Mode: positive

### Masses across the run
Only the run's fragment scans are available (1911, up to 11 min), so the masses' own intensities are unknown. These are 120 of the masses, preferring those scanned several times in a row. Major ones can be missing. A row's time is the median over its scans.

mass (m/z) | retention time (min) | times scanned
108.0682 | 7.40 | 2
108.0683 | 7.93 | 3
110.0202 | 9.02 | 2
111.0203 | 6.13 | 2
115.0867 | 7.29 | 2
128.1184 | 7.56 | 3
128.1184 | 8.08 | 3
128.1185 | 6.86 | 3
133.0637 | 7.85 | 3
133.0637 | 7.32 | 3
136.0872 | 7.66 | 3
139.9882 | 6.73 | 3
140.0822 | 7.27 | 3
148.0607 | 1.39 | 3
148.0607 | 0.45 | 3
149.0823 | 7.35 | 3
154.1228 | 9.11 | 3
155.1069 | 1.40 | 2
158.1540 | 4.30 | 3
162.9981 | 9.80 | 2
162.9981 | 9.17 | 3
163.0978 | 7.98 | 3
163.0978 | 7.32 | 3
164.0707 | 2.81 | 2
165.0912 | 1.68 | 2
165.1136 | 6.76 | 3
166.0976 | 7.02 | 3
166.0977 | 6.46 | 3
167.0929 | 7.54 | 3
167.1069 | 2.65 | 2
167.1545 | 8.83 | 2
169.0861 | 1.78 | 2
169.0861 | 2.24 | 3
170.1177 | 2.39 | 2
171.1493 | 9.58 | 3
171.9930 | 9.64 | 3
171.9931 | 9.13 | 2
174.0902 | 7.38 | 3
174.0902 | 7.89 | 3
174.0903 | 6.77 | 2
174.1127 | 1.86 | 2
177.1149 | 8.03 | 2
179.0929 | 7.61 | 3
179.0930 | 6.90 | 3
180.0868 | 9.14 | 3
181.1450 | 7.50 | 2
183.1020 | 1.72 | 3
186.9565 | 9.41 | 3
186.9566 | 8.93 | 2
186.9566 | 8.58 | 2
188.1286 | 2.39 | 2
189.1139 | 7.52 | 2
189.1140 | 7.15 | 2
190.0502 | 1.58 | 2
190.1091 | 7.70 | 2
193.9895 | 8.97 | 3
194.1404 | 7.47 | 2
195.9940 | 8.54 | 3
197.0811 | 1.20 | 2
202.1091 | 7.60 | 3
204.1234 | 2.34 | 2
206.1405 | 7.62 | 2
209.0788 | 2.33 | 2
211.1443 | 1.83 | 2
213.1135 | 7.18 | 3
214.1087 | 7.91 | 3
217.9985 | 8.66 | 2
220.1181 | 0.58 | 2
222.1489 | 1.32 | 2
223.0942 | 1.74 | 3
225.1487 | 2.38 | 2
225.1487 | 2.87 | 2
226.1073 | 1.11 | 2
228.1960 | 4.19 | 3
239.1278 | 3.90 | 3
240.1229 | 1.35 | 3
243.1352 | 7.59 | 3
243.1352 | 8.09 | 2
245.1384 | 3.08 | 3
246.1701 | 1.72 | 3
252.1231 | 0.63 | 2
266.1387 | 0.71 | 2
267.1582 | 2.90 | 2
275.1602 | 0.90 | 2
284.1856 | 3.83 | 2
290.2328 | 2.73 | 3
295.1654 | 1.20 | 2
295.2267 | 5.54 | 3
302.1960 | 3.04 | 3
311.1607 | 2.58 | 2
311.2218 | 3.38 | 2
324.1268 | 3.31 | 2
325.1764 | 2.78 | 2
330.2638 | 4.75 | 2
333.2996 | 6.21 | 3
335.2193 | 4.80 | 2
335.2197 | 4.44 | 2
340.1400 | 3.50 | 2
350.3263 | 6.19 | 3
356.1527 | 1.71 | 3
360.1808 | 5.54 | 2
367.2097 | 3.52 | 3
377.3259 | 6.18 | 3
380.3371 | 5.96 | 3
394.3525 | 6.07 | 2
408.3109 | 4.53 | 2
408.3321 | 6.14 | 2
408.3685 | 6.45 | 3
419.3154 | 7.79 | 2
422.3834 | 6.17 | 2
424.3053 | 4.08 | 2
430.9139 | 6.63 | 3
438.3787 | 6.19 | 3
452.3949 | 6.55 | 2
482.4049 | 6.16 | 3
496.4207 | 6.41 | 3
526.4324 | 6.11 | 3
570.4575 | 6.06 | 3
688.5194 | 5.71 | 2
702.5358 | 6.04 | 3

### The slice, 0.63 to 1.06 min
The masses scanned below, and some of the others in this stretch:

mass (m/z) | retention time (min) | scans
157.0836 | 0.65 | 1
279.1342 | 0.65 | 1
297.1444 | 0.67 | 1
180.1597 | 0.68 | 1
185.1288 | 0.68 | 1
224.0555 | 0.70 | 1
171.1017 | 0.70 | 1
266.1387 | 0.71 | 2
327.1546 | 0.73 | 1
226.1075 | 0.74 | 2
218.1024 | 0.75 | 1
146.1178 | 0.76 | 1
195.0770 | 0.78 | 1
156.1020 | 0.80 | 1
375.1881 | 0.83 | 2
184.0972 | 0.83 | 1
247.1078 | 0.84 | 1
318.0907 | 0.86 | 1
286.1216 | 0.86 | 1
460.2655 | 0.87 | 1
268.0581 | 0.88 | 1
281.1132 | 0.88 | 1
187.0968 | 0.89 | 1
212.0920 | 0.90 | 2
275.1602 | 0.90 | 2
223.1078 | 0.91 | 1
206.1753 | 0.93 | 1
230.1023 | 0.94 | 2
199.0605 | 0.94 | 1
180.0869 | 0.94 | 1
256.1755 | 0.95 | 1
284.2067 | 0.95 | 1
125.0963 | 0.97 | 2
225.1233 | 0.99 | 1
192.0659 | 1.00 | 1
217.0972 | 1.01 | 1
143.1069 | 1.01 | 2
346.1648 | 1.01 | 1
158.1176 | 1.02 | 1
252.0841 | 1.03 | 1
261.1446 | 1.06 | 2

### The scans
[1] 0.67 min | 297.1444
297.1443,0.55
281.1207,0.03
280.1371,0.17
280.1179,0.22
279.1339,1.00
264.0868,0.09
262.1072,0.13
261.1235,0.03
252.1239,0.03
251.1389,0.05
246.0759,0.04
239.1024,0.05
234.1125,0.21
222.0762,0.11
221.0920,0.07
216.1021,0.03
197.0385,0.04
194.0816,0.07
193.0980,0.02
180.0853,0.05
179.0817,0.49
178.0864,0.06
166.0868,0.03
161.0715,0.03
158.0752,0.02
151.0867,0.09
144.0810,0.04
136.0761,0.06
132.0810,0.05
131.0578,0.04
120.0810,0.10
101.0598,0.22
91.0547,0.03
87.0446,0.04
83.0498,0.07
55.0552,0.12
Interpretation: Tentative composition C14H21N2O5+. This ion alone may not settle the call. Estimated probability 0.80.
Peak assignments:
297.1443 C14H21N2O5+ precursor
280.1179 C14H18NO5+
279.1339 C14H19N2O4+
262.1072 C14H16NO4+
251.1389 C13H19N2O3+
239.1024 C11H15N2O4+
234.1125 C13H16NO3+
222.0762 C11H12NO4+
221.0920 C11H13N2O3+
194.0816 C10H12NO3+
179.0817 C9H11N2O2+
178.0864 C10H12NO2+
151.0867 C8H11N2O+
136.0761 C8H10NO+
132.0810 C9H10N+
120.0810 C8H10N+
101.0598 C5H9O2+
83.0498 C5H7O+
55.0552 C4H7+

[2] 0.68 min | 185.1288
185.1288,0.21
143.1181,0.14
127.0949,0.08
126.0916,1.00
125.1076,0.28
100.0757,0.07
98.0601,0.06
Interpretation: The ion is C9H17N2O2+. Estimated probability 1.00. Class: Pyrrolidines.
Peak assignments:
185.1288 C9H17N2O2+ precursor
143.1181 C7H15N2O+
126.0916 C7H12NO+
125.1076 C7H13N2+
100.0757 C5H10NO+
98.0601 C5H8NO+

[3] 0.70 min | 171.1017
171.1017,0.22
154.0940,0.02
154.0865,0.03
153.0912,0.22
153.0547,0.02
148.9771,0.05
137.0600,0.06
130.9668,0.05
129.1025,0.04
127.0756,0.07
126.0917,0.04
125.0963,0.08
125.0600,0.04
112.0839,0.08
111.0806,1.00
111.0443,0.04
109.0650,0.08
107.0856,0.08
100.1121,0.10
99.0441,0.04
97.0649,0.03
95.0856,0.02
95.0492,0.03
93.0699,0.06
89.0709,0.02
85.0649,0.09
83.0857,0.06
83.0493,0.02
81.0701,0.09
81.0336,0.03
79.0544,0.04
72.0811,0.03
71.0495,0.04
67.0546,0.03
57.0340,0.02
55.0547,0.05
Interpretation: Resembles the [M+H]+ spectrum of 6-[(2Z)-pent-2-en-1-yl]oxan-2-one (CCC=CCC1CCCC(=O)O1, m/z 169.1223); the precursor differs by +O -CH2. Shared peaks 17, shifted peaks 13. That gives C9H14O3 ([M+H]+). The scaffold is a hypothesis.
Peak assignments:
171.1017 C9H15O3+ precursor
153.0912 C9H13O2+
127.0756 C7H11O2+
125.0963 C8H13O+
125.0600 C7H9O2+
111.0806 C7H11O+
111.0443 C6H7O2+
109.0650 C7H9O+
107.0856 C8H11+
99.0441 C5H7O2+
97.0649 C6H9O+
95.0856 C7H11+
95.0492 C6H7O+
93.0699 C7H9+
85.0649 C5H9O+
83.0857 C6H11+
83.0493 C5H7O+
81.0701 C6H9+
81.0336 C5H5O+
79.0544 C6H7+
71.0495 C4H7O+
67.0546 C5H7+
57.0340 C3H5O+
55.0547 C4H7+

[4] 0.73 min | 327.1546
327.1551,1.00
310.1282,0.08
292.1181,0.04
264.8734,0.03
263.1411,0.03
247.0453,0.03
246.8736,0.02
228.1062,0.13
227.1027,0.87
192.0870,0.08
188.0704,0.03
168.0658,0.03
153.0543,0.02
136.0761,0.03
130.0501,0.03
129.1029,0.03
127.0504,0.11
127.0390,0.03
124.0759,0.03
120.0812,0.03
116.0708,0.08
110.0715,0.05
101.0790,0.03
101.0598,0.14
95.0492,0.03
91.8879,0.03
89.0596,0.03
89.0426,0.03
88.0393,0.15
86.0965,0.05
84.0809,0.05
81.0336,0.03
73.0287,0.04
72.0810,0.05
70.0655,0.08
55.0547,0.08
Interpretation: Tentative composition C15H23N2O6+. Estimated probability 0.73.
Peak assignments:
327.1551 C15H23N2O6+ precursor
310.1282 C15H20NO6+
292.1181 C15H18NO5+
227.1027 C10H15N2O4+
192.0870 C7H14NO5+
127.0504 C5H7N2O2+
116.0708 C5H10NO2+
101.0598 C5H9O2+
88.0393 C3H6NO2+
86.0965 C5H12N+
84.0809 C5H10N+
73.0287 C3H5O2+
72.0810 C4H10N+
70.0655 C4H8N+
55.0547 C4H7+

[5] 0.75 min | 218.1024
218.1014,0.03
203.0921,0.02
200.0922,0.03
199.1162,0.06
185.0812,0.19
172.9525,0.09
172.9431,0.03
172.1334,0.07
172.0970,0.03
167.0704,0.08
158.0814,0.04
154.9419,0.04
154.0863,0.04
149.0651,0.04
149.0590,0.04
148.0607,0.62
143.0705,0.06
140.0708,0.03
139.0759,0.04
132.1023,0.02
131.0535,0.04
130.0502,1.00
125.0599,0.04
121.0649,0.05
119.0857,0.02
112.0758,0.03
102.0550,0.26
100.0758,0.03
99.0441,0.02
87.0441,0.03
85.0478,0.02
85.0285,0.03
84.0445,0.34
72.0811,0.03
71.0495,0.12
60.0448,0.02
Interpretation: Ion C9H16NO5+, likely [M+H]+ of C9H15NO5; structure open. Estimated probability 0.95. Class: Carboxylic acids and derivatives.
Peak assignments:
218.1014 C9H16NO5+ precursor
148.0607 C5H10NO4+
143.0705 C7H11O3+
130.0502 C5H8NO3+
121.0649 C8H9O+
102.0550 C4H8NO2+
84.0445 C4H6NO+
71.0495 C4H7O+
Ranked candidates for C9H15NO5 [M+H]+:
2-(butanoylamino)pentanedioic acid, CCCC(=O)NC(CCC(=O)O)C(=O)O, p=42%
other, p=58%

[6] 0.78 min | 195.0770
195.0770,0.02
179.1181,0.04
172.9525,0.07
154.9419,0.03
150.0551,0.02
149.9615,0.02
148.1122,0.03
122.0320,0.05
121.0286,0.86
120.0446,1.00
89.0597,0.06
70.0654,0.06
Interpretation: [M+H]+ of C9H10N2O3; best candidate, uncertain: 4-Aminohippuric acid, Nc1ccc(C(=O)NCC(=O)O)cc1. Estimated probability 0.57.
Peak assignments:
195.0770 C9H11N2O3+ precursor
121.0286 C7H5O2+
120.0446 C7H6NO+
70.0654 C4H8N+
Ranked candidates for C9H10N2O3 [M+H]+:
4-Aminohippuric acid, Nc1ccc(C(=O)NCC(=O)O)cc1, p=57%
other, p=43%

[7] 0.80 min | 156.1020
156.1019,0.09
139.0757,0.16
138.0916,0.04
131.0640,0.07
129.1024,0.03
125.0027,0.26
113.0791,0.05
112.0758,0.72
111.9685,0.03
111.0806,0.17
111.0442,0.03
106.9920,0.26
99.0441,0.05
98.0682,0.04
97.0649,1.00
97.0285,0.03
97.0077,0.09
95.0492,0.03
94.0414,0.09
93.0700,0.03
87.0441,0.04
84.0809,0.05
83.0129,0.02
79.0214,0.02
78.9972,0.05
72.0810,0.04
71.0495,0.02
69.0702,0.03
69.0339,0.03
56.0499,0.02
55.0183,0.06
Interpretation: The ion is C8H14NO2+. Estimated probability 0.97.
Peak assignments:
156.1019 C8H14NO2+ precursor
139.0757 C8H11O2+
138.0916 C8H12NO+
112.0758 C6H10NO+
111.0806 C7H11O+
99.0441 C5H7O2+
97.0649 C6H9O+
87.0441 C4H7O2+
84.0809 C5H10N+
55.0183 C3H3O+

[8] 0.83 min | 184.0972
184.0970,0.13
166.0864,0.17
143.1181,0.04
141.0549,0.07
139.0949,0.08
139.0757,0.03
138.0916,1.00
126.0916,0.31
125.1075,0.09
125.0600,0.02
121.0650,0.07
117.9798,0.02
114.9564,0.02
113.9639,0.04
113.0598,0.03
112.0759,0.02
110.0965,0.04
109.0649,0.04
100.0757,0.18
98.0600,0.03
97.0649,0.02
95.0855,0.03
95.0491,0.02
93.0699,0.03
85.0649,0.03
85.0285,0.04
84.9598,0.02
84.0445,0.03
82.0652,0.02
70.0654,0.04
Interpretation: The ion is C9H14NO3+. Estimated probability 0.99.
Peak assignments:
184.0970 C9H14NO3+ precursor
166.0864 C9H12NO2+
141.0549 C7H9O3+
138.0916 C8H12NO+
126.0916 C7H12NO+
121.0650 C8H9O+
110.0965 C7H12N+
100.0757 C5H10NO+
70.0654 C4H8N+

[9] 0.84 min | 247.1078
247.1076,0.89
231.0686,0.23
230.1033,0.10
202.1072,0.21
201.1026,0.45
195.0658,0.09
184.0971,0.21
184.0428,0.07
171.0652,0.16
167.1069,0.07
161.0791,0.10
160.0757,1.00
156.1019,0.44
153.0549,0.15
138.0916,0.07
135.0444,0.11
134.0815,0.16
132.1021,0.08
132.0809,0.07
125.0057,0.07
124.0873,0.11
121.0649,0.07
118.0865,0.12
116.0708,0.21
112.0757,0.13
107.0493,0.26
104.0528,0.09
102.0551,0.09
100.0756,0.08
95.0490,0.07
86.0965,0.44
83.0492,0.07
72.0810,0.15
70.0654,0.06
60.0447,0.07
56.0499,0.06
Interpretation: Ion C13H15N2O3+, likely [M+H]+ of C13H14N2O3; structure open. Estimated probability 0.82.
Peak assignments:
247.1076 C13H15N2O3+ precursor
201.1026 C12H13N2O+
160.0757 C10H10NO+
153.0549 C8H9O3+
138.0916 C8H12NO+
135.0444 C8H7O2+
132.0809 C9H10N+
121.0649 C8H9O+
116.0708 C5H10NO2+
112.0757 C6H10NO+
107.0493 C7H7O+
102.0551 C4H8NO2+
100.0756 C5H10NO+
95.0490 C6H7O+
83.0492 C5H7O+
72.0810 C4H10N+
70.0654 C4H8N+
60.0447 C2H6NO+
56.0499 C3H6N+

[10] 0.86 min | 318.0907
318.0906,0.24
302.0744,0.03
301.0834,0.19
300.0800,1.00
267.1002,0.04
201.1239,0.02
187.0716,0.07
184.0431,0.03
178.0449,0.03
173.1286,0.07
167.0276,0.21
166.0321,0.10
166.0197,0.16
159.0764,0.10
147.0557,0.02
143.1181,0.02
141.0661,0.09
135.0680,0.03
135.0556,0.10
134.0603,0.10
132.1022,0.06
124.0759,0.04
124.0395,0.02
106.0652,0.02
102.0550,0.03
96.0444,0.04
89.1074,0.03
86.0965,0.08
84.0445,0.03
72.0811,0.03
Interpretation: Ion C15H16N3O3S+, likely [M+H]+ of C15H15N3O3S; structure open. Estimated probability 0.86. Class: Benzimidazoles.
Peak assignments:
318.0906 C15H16N3O3S+ precursor
300.0800 C15H14N3O2S+
167.0276 C7H7N2OS+
166.0321 C8H8NOS+
166.0197 C7H6N2OS+•
159.0764 C6H11N2O3+
141.0661 C6H9N2O2+
135.0556 C7H7N2O+
134.0603 C8H8NO+
124.0759 C7H10NO+
Ranked candidates for C15H15N3O3S [M+H]+:
Cc1c(CSc2nc3ccc(O)cc3[nH]2)[nH]cc(CO)c1=O (in silico), p=10%
other, p=90%

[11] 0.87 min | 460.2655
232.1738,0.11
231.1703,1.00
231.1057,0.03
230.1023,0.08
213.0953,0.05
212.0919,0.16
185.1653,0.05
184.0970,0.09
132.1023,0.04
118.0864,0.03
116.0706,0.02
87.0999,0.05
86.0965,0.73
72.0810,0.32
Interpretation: Low-mass fragments fit 86.0965 C5H12N+, 72.0810 C4H10N+. Commonly read as 86.0965 (leucine or isoleucine immonium), though other structures fit. Candidate ion formulas, none certain: C21H38N3O8+ 0.39.

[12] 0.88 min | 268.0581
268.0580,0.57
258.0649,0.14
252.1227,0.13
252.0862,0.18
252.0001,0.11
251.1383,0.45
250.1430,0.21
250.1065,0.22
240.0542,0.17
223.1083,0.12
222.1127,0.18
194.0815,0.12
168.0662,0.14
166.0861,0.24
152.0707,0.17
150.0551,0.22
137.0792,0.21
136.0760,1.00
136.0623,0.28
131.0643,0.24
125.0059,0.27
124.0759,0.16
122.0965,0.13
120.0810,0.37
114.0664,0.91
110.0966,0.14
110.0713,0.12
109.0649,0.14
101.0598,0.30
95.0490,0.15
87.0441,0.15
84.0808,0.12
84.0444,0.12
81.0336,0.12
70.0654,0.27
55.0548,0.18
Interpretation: Ion C10H15KNO5+, likely [M+K]+ of C10H15NO5; structure open. Estimated probability 0.80. Class: Carboxylic acids and derivatives. This ion alone may not settle the call.
Peak assignments:
268.0580 C10H15KNO5+ precursor
194.0815 C10H12NO3+
168.0662 C8H10NO3+
166.0861 C9H12NO2+
152.0707 C8H10NO2+
150.0551 C8H8NO2+
136.0760 C8H10NO+
124.0759 C7H10NO+
122.0965 C8H12N+
120.0810 C8H10N+
110.0966 C7H12N+
109.0649 C7H9O+
101.0598 C5H9O2+
95.0490 C6H7O+
87.0441 C4H7O2+
84.0808 C5H10N+
84.0444 C4H6NO+
81.0336 C5H5O+
70.0654 C4H8N+
55.0548 C4H7+

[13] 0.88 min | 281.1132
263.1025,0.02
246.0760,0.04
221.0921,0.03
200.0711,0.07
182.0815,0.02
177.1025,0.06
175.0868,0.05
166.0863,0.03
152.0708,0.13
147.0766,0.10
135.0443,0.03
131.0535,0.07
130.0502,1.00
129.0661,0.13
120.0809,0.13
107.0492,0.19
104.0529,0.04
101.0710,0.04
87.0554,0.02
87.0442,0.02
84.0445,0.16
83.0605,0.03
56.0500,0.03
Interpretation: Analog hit: FA 9:4 amide of glutamine | [M+H]+ | delta +1.9793 | +O -CH2. (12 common, 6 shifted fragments) Likely C13H16N2O5, observed as [M+H]+. The formula is firmer than the structure.
Peak assignments:
263.1025 C13H15N2O4+
152.0708 C8H10NO2+
147.0766 C5H11N2O3+
135.0443 C8H7O2+
130.0502 C5H8NO3+
129.0661 C5H9N2O2+
120.0809 C8H10N+
107.0492 C7H7O+
101.0710 C4H9N2O+
87.0442 C4H7O2+
84.0445 C4H6NO+
83.0605 C4H7N2+

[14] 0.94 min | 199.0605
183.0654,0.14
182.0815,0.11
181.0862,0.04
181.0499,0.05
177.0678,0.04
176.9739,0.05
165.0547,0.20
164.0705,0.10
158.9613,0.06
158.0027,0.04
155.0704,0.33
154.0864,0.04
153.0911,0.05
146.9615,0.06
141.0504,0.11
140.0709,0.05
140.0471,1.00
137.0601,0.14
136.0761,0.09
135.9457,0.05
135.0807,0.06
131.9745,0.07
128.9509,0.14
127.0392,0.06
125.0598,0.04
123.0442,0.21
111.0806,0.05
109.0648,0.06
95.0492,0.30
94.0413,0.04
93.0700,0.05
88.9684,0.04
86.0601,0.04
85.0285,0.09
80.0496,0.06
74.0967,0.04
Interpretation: The ion is C9H11O5+. Estimated probability 1.00.
Peak assignments:
181.0499 C9H9O4+
155.0704 C8H11O3+
140.0471 C7H8O3+•
137.0601 C8H9O2+
127.0392 C6H7O3+
123.0442 C7H7O2+
111.0806 C7H11O+
109.0648 C7H9O+
95.0492 C6H7O+
93.0700 C7H9+
85.0285 C4H5O2+

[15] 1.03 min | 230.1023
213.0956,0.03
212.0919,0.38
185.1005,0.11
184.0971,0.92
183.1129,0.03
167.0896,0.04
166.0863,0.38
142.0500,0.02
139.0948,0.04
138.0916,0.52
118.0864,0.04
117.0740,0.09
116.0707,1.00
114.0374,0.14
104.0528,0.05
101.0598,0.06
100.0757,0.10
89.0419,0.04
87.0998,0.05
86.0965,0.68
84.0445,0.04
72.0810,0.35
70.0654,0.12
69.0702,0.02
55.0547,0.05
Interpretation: Elutes with scan 12, and together they fit one molecule, C10H15NO5, as [M+K]+ there and [M+H]+ here. The ion is then C10H16NO5+.
Peak assignments:
212.0919 C10H14NO4+
184.0971 C9H14NO3+
166.0863 C9H12NO2+
138.0916 C8H12NO+
116.0707 C5H10NO2+
101.0598 C5H9O2+
100.0757 C5H10NO+
86.0965 C5H12N+
84.0445 C4H6NO+
72.0810 C4H10N+
70.0654 C4H8N+
55.0547 C4H7+

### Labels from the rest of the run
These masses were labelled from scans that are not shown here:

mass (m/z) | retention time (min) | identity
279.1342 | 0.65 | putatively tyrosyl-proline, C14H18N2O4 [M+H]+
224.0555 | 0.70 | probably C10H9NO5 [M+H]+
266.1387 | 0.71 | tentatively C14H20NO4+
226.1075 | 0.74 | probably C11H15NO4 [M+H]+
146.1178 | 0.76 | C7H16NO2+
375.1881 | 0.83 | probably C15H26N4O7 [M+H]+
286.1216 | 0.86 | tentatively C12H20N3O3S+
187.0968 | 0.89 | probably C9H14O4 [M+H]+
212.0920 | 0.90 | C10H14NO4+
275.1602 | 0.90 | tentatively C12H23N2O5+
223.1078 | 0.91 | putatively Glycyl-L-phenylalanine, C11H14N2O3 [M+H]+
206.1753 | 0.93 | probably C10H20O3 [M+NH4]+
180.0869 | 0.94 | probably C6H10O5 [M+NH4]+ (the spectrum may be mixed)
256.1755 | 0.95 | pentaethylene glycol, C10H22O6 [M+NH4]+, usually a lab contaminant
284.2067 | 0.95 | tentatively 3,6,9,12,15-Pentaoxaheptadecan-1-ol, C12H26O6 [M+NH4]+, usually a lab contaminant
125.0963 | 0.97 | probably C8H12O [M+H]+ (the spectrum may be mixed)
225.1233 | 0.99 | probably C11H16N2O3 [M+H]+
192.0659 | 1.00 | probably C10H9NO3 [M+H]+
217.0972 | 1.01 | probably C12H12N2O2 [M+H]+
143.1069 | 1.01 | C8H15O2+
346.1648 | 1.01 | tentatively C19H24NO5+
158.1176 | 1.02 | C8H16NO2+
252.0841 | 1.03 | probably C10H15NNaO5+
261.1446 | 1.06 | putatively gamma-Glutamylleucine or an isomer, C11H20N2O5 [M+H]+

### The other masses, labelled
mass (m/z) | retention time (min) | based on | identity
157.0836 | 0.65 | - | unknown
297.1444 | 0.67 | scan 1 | tentatively C14H21N2O5+
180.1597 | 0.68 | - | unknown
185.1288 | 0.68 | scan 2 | C9H17N2O2+
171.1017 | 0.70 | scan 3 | probably C9H14O3 [M+H]+
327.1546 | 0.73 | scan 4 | tentatively C15H23N2O6+
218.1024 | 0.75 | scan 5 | probably C9H15NO5 [M+H]+
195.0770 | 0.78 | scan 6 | tentatively 4-Aminohippuric acid, C9H10N2O3 [M+H]+
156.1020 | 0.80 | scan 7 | C8H14NO2+
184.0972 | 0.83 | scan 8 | C9H14NO3+
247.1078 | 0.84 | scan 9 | probably C13H14N2O3 [M+H]+
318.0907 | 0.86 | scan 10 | probably C15H15N3O3S [M+H]+
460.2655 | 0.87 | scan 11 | unknown
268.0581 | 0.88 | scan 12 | probably C10H15NO5 [M+K]+
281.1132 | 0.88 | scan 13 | probably C13H16N2O5 [M+H]+
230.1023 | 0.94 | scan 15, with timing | probably [M+H]+ of the molecule that gives 268.0581 (C10H15NO5)
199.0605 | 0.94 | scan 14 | C9H11O5+

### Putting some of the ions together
- At 0.88 min, 2 masses probably come from one molecule, C10H15NO5: 268.0581 [M+K]+ and 230.1023 [M+H]+.